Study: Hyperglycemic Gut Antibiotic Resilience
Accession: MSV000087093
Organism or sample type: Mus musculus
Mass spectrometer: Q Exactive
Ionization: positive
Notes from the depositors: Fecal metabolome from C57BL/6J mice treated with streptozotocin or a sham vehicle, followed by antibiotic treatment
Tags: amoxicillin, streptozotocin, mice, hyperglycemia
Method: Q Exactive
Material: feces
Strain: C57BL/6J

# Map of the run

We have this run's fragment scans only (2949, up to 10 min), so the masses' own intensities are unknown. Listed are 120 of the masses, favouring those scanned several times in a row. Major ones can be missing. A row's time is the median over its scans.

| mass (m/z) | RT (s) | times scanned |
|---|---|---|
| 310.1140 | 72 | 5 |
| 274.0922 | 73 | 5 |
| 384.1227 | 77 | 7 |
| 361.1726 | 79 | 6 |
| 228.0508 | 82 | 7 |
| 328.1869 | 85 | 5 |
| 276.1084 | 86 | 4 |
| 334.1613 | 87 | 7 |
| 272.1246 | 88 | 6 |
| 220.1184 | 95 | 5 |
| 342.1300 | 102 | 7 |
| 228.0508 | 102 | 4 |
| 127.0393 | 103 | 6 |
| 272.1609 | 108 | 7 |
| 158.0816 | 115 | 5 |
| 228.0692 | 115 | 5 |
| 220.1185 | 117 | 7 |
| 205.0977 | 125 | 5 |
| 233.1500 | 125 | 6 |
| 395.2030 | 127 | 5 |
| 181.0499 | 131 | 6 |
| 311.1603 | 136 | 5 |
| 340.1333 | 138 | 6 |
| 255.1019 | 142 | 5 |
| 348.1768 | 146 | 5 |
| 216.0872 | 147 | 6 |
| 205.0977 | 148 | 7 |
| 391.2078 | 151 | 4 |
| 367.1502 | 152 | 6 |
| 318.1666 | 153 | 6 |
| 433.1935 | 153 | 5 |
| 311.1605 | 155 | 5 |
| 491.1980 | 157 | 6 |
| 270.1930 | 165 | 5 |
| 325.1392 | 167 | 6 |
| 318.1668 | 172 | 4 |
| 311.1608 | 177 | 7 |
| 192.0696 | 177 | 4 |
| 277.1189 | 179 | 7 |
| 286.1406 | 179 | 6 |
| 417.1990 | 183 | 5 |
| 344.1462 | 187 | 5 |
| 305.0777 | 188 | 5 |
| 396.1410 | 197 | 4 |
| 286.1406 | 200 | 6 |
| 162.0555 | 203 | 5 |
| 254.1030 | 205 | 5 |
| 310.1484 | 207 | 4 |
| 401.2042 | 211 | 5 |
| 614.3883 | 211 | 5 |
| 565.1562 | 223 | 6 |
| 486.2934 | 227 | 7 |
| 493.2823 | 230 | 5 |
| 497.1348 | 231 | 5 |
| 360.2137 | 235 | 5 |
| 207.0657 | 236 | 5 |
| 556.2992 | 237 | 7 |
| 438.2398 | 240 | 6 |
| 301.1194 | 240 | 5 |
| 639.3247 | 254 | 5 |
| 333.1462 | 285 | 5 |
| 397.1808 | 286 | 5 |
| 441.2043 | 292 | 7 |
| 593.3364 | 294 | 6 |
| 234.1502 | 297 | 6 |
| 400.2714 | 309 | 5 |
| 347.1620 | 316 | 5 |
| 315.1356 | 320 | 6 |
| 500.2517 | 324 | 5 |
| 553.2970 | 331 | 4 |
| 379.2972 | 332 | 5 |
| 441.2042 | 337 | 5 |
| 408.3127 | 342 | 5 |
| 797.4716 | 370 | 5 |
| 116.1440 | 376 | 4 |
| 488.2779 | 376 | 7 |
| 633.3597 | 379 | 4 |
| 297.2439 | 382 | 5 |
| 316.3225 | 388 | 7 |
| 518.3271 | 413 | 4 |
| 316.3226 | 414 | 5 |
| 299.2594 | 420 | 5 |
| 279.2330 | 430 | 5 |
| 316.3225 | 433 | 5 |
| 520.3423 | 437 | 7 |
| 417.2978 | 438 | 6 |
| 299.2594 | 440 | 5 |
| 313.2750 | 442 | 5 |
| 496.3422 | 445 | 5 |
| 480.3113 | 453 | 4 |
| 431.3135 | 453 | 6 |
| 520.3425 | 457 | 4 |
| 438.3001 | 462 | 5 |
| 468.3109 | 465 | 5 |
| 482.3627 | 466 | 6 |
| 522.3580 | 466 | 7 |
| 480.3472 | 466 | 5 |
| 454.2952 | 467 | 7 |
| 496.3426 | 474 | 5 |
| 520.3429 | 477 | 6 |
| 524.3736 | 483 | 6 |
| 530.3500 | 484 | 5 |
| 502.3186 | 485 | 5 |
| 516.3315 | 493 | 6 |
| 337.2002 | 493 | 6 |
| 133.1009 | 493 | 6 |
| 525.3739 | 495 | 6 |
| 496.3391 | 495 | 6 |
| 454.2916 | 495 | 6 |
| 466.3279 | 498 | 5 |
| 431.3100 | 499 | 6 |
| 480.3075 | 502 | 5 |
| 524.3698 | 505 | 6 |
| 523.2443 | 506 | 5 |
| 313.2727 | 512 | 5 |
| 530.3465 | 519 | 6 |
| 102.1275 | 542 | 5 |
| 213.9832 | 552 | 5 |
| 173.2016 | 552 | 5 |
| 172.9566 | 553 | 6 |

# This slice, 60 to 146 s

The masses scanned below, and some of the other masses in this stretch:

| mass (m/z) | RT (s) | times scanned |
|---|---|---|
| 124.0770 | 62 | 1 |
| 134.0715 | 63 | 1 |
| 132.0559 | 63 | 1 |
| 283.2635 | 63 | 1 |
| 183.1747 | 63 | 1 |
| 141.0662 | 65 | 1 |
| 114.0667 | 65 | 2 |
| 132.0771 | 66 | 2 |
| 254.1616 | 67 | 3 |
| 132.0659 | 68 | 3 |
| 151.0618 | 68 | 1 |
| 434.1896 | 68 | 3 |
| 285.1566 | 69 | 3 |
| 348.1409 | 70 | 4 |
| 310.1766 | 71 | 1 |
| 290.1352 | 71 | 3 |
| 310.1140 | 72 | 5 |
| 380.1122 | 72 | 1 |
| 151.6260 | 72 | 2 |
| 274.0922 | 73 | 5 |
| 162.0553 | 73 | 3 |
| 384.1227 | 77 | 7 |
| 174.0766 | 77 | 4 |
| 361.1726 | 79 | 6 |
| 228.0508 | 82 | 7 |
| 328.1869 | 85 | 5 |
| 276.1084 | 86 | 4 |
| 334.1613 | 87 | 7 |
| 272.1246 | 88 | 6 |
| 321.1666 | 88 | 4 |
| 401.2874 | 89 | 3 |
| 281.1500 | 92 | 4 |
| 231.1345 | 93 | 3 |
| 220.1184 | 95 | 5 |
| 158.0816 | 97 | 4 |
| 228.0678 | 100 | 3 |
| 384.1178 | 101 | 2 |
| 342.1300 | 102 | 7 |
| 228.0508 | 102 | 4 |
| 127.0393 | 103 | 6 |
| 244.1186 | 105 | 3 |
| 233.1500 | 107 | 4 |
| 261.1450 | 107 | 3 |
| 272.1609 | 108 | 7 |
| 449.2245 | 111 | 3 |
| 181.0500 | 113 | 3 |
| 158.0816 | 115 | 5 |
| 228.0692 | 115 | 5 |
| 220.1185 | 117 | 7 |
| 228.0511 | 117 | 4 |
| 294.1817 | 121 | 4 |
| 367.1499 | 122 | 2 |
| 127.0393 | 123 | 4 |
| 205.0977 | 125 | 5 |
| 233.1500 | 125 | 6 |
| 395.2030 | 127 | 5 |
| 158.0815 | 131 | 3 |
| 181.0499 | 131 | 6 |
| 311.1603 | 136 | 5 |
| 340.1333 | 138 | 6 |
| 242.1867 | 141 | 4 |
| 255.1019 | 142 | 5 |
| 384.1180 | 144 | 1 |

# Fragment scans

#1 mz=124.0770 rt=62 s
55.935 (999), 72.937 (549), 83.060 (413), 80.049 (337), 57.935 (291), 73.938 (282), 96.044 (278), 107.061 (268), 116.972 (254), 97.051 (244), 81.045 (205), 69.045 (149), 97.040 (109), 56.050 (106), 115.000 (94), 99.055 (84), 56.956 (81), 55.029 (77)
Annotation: Tentative composition C7H10NO+. A better scan would help confirm this.

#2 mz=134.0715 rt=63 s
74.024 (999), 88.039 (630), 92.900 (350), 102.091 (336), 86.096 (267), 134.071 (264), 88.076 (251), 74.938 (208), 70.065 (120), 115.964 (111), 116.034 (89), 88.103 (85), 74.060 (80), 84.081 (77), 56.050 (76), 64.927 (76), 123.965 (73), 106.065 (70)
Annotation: The ion is C7H8N3+. A better scan would help confirm this. Some main peaks are unassigned, so the spectrum may be mixed.

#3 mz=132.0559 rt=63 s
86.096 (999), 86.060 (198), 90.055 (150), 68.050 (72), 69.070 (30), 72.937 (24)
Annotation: By mass alone: 68.050 C4H6N+. No formula scored well. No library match.

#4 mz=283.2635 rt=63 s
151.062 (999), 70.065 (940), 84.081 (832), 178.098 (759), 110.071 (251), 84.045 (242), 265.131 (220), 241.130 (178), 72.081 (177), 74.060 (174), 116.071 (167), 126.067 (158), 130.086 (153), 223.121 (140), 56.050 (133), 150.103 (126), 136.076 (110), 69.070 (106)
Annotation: By mass alone: 74.060 C3H8NO+, 72.081 C4H10N+, 70.065 C4H8N+, 69.070 C5H9+, 56.050 C3H6N+. No formula scored well. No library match.

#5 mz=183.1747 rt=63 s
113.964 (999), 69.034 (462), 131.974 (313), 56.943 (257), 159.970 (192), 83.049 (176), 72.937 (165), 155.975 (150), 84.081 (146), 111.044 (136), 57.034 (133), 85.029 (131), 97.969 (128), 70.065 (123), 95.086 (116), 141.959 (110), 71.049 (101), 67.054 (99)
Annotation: By mass alone: 95.086 C7H11+, 67.054 C5H7+, 57.034 C3H5O+. No formula scored well. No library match.

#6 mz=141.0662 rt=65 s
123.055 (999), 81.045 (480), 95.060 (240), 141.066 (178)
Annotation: [M+H]+ of C6H8N2O2; best candidate, uncertain: imidazole propionate, O=C(O)CCc1c[nH]cn1. Confidence 0.53. Class: Azoles.
Peak assignments:
81.045 C4H5N2+
95.060 C5H7N2+
123.055 C6H7N2O+
141.066 C6H9N2O2+ (precursor)
Candidates for C6H8N2O2 [M+H]+, with the chance of each:
imidazole propionate, O=C(O)CCc1c[nH]cn1: 53%
2-(1,2-dihydropyrazin-2-yl)acetic acid, O=C(O)CC1C=NC=CN1: 5%
not listed: 42%

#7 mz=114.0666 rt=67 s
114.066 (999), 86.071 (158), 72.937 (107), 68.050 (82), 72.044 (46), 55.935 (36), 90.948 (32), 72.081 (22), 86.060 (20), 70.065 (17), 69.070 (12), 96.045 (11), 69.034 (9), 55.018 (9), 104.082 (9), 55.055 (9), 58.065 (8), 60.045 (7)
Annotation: Tentative composition C4H8N3O+.

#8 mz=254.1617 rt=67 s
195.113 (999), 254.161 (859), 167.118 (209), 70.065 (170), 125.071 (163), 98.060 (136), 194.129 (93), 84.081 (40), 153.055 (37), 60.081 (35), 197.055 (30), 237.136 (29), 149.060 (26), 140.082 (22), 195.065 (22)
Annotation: Tentatively Verpacamide A, NC(N)=NCCCC1NC(=O)C2CCCN2C1=O or a related isomer (C11H19N5O2, [M+H]+). Confidence 0.58.
Peak assignments:
70.065 C4H8N+
98.060 C5H8NO+
125.071 C6H9N2O+
167.118 C9H15N2O+
194.129 C10H16N3O+
195.113 C10H15N2O2+
254.161 C11H20N5O2+ (precursor)

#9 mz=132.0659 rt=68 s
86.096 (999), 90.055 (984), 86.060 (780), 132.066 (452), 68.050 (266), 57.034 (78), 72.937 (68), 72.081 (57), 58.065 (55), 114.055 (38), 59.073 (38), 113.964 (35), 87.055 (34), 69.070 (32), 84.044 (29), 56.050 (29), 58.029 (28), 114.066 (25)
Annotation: Likely formula C5H9NO3 ([M+H]+, ion C5H10NO3+). Confidence 0.94. Class: Carboxylic acids and derivatives.
Peak assignments:
57.034 C3H5O+
58.065 C3H8N+
68.050 C4H6N+
86.060 C4H8NO+
90.055 C3H8NO2+
132.066 C5H10NO3+ (precursor)
Candidates for C5H9NO3 [M+H]+, with the chance of each:
N-acetylalanine, CC(=O)NC(C)C(=O)O: 47%
N-Acetyl-beta-alanine, CC(=O)NCCC(=O)O: 3%
not listed: 50%

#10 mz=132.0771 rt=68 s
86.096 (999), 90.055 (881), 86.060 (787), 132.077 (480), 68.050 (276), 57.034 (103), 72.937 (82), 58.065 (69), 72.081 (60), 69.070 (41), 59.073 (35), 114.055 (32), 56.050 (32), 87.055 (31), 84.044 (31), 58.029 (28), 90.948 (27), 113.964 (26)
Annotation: The ion is C4H10N3O2+.

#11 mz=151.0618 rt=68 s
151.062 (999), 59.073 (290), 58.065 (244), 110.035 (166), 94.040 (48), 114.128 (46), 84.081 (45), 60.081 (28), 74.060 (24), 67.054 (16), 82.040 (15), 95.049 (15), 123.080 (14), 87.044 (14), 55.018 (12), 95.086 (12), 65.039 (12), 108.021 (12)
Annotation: The ion is C6H7N4O+.

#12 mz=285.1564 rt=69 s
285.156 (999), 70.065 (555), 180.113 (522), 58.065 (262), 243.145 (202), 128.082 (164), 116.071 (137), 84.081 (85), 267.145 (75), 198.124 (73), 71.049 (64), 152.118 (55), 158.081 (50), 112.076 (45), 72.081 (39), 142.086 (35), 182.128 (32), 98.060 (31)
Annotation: Likely formula C12H20N4O4 ([M+H]+, ion C12H21N4O4+). Confidence 0.81.
Peak assignments:
58.065 C3H8N+
70.065 C4H8N+
71.049 C4H7O+
72.081 C4H10N+
84.081 C5H10N+
98.060 C5H8NO+
112.076 C6H10NO+
116.071 C5H10NO2+
128.082 C5H10N3O+
142.086 C7H12NO2+
152.118 C8H14N3+
158.081 C7H12NO3+
180.113 C9H14N3O+
182.128 C9H16N3O+
198.124 C9H16N3O2+
243.145 C10H19N4O3+
267.145 C12H19N4O3+
285.156 C12H21N4O4+ (precursor)
Candidates for C12H20N4O4 [M+H]+, with the chance of each:
CC(=O)NC(CCCN=C1NC(=O)C(C)N1C)C(=O)O (in silico): 13%
not listed: 87%

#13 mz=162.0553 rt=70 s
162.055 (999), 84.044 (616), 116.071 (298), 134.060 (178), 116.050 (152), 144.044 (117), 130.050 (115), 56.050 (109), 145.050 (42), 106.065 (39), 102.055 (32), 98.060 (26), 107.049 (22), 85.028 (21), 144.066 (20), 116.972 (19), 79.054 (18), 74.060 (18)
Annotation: Likely formula C9H7NO2 ([M+H]+, ion C9H8NO2+).

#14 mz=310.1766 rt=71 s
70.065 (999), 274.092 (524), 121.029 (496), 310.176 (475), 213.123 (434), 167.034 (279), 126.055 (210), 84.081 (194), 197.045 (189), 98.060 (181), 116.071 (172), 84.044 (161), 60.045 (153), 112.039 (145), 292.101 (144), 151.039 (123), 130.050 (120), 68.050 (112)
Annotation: Likely Pro-Pro-Pro, O=C(O)C1CCCN1C(=O)C1CCCN1C(=O)C1CCCN1 or a close isomer (C15H23N3O4, [M+H]+). Confidence 0.73.
Peak assignments:
60.045 C2H6NO+
68.050 C4H6N+
70.065 C4H8N+
84.044 C4H6NO+
84.081 C5H10N+
98.060 C5H8NO+
112.039 C5H6NO2+
116.071 C5H10NO2+
121.029 C7H5O2+
126.055 C6H8NO2+
130.050 C5H8NO3+
151.039 C8H7O3+
167.034 C8H7O4+
197.045 C7H7N3O4+•
213.123 C10H17N2O3+
310.176 C15H24N3O4+ (precursor)

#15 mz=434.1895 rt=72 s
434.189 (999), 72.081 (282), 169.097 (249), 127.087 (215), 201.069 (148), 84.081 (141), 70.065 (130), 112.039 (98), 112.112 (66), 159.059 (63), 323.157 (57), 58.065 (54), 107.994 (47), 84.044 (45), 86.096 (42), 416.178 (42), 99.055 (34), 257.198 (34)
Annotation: Tentative composition C17H32N5O4S2+. Confidence 0.64.
Peak assignments:
58.065 C3H8N+
70.065 C4H8N+
72.081 C4H10N+
84.044 C4H6NO+
84.081 C5H10N+
86.096 C5H12N+
99.055 C4H7N2O+
107.994 C2H6NS2+
112.039 C5H6NO2+
112.112 C7H14N+
127.087 C6H11N2O+
159.059 C6H11N2OS+
169.097 C8H13N2O2+
257.198 C12H25N4O2+
323.157 C12H27N4O2S2+
416.178 C17H30N5O3S2+
434.189 C17H32N5O4S2+ (precursor)

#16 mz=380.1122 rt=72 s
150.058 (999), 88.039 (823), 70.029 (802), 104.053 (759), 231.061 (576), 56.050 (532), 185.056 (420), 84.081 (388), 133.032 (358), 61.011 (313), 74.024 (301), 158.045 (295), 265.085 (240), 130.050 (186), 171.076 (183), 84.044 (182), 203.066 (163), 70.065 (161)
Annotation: Tentatively Met-Asp-Asp, CSCCC(N)C(=O)NC(CC(=O)O)C(=O)NC(CC(=O)O)C(=O)O or a related isomer (C13H21N3O8S, [M+H]+). Confidence 0.51.
Peak assignments:
56.050 C3H6N+
61.011 C2H5S+
70.029 C3H4NO+
70.065 C4H8N+
74.024 C2H4NO2+
84.044 C4H6NO+
84.081 C5H10N+
88.039 C3H6NO2+
104.053 C4H10NS+
130.050 C5H8NO3+
133.032 C5H9O2S+
150.058 C5H12NO2S+
158.045 C6H8NO4+
171.076 C7H11N2O3+
185.056 C7H9N2O4+

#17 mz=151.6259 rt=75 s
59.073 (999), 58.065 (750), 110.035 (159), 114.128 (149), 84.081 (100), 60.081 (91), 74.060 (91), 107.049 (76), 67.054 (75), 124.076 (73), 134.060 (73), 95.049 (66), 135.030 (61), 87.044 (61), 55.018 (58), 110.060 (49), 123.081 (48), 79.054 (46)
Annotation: No formula scored well. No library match.

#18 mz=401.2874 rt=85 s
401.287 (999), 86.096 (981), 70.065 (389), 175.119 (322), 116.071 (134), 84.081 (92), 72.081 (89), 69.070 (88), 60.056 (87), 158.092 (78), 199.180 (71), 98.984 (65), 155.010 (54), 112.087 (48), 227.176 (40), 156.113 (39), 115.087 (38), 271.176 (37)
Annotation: Tentatively Ile-Arg-Leu, CCC(C)C(N)C(=O)NC(CCCN=C(N)N)C(=O)NC(CC(C)C)C(=O)O or a related isomer (C18H36N6O4, [M+H]+). Confidence 0.52. Class: Polypeptides.
Peak assignments:
69.070 C5H9+
70.065 C4H8N+
72.081 C4H10N+
84.081 C5H10N+
86.096 C5H12N+
112.087 C5H10N3+
116.071 C5H10NO2+
155.010 C5H3N2O4+
158.092 C6H12N3O2+
175.119 C6H15N4O2+
199.180 C11H23N2O+
227.176 C12H23N2O2+
401.287 C18H37N6O4+ (precursor)

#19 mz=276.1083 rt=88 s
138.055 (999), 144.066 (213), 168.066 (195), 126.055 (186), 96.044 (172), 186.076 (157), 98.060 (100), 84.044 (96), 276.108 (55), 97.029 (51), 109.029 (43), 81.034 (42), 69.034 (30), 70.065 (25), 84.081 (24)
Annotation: [M+H-H2O]+ of C11H19NO8, probably N-Acetylmuramic Acid, CC(=O)NC1C(O)OC(CO)C(O)C1OC(C)C(=O)O. Confidence 0.77. Class: Organooxygen compounds.
Peak assignments:
81.034 C5H5O+
84.044 C4H6NO+
96.044 C5H6NO+
97.029 C5H5O2+
98.060 C5H8NO+
109.029 C6H5O2+
126.055 C6H8NO2+
138.055 C7H8NO2+
144.066 C6H10NO3+
168.066 C8H10NO3+
186.076 C8H12NO4+
276.108 C11H18NO7+ (precursor)
Candidates, with the chance of each:
N-Acetylmuramic Acid, CC(=O)NC1C(O)OC(CO)C(O)C1OC(C)C(=O)O as [M+H-H2O]+: 77%
CC(O)=NC1C2OCC(O2)C(O)C1OC(C)C(=O)O as [M+H]+: 13%
not listed: 10%

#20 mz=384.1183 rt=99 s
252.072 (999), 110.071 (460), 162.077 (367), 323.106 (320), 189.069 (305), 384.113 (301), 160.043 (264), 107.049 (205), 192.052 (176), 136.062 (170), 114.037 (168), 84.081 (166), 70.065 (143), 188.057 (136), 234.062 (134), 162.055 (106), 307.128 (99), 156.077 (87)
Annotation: [M+H]+ of C14H17N5O8, probably S-N6-succinyladenosine, O=C(O)CC(Nc1ncnc2c1ncn2C1OC(CO)C(O)C1O)C(=O)O. Confidence 0.81. Class: Purine nucleosides.
Peak assignments:
70.065 C4H8N+
84.081 C5H10N+
107.049 C7H7O+
110.071 C5H8N3+
156.077 C6H10N3O2+
162.055 C9H8NO2+
384.113 C14H18N5O8+ (precursor)
Candidates for C14H17N5O8 [M+H]+, with the chance of each:
S-N6-succinyladenosine, O=C(O)CC(Nc1ncnc2c1ncn2C1OC(CO)C(O)C1O)C(=O)O: 81%
not listed: 19%

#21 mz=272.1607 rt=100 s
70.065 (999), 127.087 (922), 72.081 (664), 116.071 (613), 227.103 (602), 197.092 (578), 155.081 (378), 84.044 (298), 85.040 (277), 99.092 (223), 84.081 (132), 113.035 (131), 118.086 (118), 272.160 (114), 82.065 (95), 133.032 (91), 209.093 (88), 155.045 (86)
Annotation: Tentative composition C12H22N3O4+. Confidence 0.59.
Peak assignments:
70.065 C4H8N+
72.081 C4H10N+
82.065 C5H8N+
84.044 C4H6NO+
84.081 C5H10N+
85.040 C3H5N2O+
99.092 C5H11N2+
113.035 C4H5N2O2+
116.071 C5H10NO2+
118.086 C5H12NO2+
127.087 C6H11N2O+
155.045 C6H7N2O3+
155.081 C7H11N2O2+
197.092 C9H13N2O3+
209.093 C10H13N2O3+
227.103 C10H15N2O4+
272.160 C12H22N3O4+ (precursor)

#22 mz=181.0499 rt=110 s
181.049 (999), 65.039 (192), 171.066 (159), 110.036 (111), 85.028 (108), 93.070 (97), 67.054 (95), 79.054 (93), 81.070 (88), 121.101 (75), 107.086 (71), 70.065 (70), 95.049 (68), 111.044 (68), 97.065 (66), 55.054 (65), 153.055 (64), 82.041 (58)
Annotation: Neutral losses: CO to 153.055, C3H2O3 to 95.049. By mass alone: 93.070 C7H9+, 85.028 C4H5O2+, 79.054 C6H7+, 67.054 C5H7+, 65.039 C5H5+, 55.054 C4H7+. No formula scored well. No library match.

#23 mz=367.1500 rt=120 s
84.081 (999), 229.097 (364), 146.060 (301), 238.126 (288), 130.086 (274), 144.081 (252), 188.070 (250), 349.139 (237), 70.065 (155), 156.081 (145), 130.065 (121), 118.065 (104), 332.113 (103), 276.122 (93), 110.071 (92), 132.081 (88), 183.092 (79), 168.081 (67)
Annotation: Tentatively 1-beta-D-Glucopyranosyl-L-tryptophan, NC(Cc1cn(C2OC(CO)C(O)C(O)C2O)c2ccccc12)C(=O)O or a related isomer (C17H22N2O7, [M+H]+). Confidence 0.58.
Peak assignments:
70.065 C4H8N+
84.081 C5H10N+
118.065 C8H8N+
130.065 C9H8N+
130.086 C6H12NO2+
132.081 C9H10N+
144.081 C10H10N+
146.060 C9H8NO+
156.081 C11H10N+
168.081 C12H10N+
183.092 C12H11N2+
188.070 C11H10NO2+
229.097 C13H13N2O2+
332.113 C17H18NO6+
349.139 C17H21N2O6+
Candidates for C17H22N2O7 [M+H]+, with the chance of each:
1-beta-D-Glucopyranosyl-L-tryptophan, NC(Cc1cn(C2OC(CO)C(O)C(O)C2O)c2ccccc12)C(=O)O: 36%
Tryptophan 2-C-mannoside, NC(Cc1c(C2OC(CO)C(O)C(O)C2O)[nH]c2ccccc12)C(=O)O: 6%
not listed: 58%

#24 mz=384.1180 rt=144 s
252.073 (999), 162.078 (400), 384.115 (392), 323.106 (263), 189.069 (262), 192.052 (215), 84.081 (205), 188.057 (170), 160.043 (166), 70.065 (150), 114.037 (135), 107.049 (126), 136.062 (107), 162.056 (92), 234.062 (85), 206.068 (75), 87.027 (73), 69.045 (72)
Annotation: [M+H]+ of C14H17N5O8; best candidate, uncertain: S-N6-succinyladenosine, O=C(O)CC(Nc1ncnc2c1ncn2C1OC(CO)C(O)C1O)C(=O)O. Confidence 0.63.
Peak assignments:
69.045 C3H5N2+
70.065 C4H8N+
84.081 C5H10N+
107.049 C7H7O+
162.056 C9H8NO2+
384.115 C14H18N5O8+ (precursor)
Candidates for C14H17N5O8 [M+H]+, with the chance of each:
S-N6-succinyladenosine, O=C(O)CC(Nc1ncnc2c1ncn2C1OC(CO)C(O)C1O)C(=O)O: 63%
O=C(O)CN(CC(=O)O)c1ncnc2c1ncn2C1OC(CO)C(O)C1O: 4%
not listed: 33%

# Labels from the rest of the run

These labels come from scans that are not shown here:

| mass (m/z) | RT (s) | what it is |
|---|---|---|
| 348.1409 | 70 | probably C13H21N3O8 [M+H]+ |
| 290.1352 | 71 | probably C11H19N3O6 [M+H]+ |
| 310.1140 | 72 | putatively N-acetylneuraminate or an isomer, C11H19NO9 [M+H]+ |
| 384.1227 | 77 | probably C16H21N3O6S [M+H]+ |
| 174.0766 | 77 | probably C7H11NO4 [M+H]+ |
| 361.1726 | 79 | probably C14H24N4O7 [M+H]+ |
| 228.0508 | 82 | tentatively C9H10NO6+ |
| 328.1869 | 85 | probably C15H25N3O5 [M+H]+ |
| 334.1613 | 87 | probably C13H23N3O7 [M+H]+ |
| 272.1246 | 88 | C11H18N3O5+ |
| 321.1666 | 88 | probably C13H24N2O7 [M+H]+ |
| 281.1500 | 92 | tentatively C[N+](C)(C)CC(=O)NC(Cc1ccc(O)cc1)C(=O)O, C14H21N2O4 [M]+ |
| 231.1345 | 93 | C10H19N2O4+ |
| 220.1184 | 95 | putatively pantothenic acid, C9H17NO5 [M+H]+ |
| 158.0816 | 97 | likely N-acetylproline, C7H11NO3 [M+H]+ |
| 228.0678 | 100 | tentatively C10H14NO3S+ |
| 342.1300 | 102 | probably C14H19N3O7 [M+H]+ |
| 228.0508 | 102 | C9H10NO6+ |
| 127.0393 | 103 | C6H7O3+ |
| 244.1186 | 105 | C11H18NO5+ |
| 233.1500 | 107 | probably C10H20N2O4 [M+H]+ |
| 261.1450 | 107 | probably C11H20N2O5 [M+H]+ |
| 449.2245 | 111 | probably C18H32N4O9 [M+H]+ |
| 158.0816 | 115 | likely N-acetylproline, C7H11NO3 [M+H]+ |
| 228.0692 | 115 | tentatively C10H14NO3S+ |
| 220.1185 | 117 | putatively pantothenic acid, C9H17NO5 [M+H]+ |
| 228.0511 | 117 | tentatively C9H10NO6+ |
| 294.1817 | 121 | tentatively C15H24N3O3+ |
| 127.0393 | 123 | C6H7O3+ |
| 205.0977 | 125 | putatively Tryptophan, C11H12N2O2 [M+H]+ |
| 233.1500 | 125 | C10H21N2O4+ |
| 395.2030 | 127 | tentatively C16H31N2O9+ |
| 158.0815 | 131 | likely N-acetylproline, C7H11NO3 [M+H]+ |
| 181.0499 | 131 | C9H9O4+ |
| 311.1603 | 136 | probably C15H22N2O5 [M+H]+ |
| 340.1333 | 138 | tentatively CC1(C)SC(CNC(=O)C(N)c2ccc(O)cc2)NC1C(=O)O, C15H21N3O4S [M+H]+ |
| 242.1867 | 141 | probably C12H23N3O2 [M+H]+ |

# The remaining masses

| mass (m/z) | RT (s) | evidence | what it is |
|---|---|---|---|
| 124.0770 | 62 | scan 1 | tentatively C7H10NO+ |
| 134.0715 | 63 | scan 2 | probably C7H8N3+ (the spectrum may be mixed) |
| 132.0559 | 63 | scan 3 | unassigned |
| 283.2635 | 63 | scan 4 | unassigned |
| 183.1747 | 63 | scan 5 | unassigned |
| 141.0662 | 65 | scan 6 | tentatively imidazole propionate, C6H8N2O2 [M+H]+ |
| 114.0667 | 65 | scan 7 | tentatively C4H8N3O+ |
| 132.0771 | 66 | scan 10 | probably C4H10N3O2+ |
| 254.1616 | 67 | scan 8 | tentatively Verpacamide A or an isomer, C11H19N5O2 [M+H]+ |
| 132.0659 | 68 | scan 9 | probably C5H9NO3 [M+H]+ |
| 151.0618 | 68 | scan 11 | probably C6H7N4O+ |
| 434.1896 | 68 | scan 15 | tentatively C17H32N5O4S2+ |
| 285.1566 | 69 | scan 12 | probably C12H20N4O4 [M+H]+ |
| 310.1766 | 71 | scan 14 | likely Pro-Pro-Pro or an isomer, C15H23N3O4 [M+H]+ |
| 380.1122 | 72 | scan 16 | tentatively Met-Asp-Asp or an isomer, C13H21N3O8S [M+H]+ |
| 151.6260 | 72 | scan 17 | unassigned |
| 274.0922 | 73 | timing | probably [M+H-2H2O]+ of the molecule that gives 310.1140 (putatively N-acetylneuraminate or an isomer) |
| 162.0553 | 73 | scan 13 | probably C9H7NO2 [M+H]+ |
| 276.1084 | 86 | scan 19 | likely N-Acetylmuramic Acid, C11H19NO8 [M+H-H2O]+ |
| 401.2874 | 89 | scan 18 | tentatively Ile-Arg-Leu or an isomer, C18H36N6O4 [M+H]+ |
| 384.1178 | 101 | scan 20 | likely S-N6-succinyladenosine, C14H17N5O8 [M+H]+ |
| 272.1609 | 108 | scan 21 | tentatively C12H22N3O4+ |
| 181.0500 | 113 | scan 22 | unassigned |
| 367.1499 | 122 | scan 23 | tentatively 1-beta-D-Glucopyranosyl-L-tryptophan or an isomer, C17H22N2O7 [M+H]+ |
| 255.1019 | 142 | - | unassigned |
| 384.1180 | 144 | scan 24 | tentatively S-N6-succinyladenosine, C14H17N5O8 [M+H]+ |

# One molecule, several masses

- At 72 s, 2 masses probably come from one molecule, putatively N-acetylneuraminate or an isomer (C11H19NO9): 310.1140 [M+H]+ and 274.0922 [M+H-2H2O]+.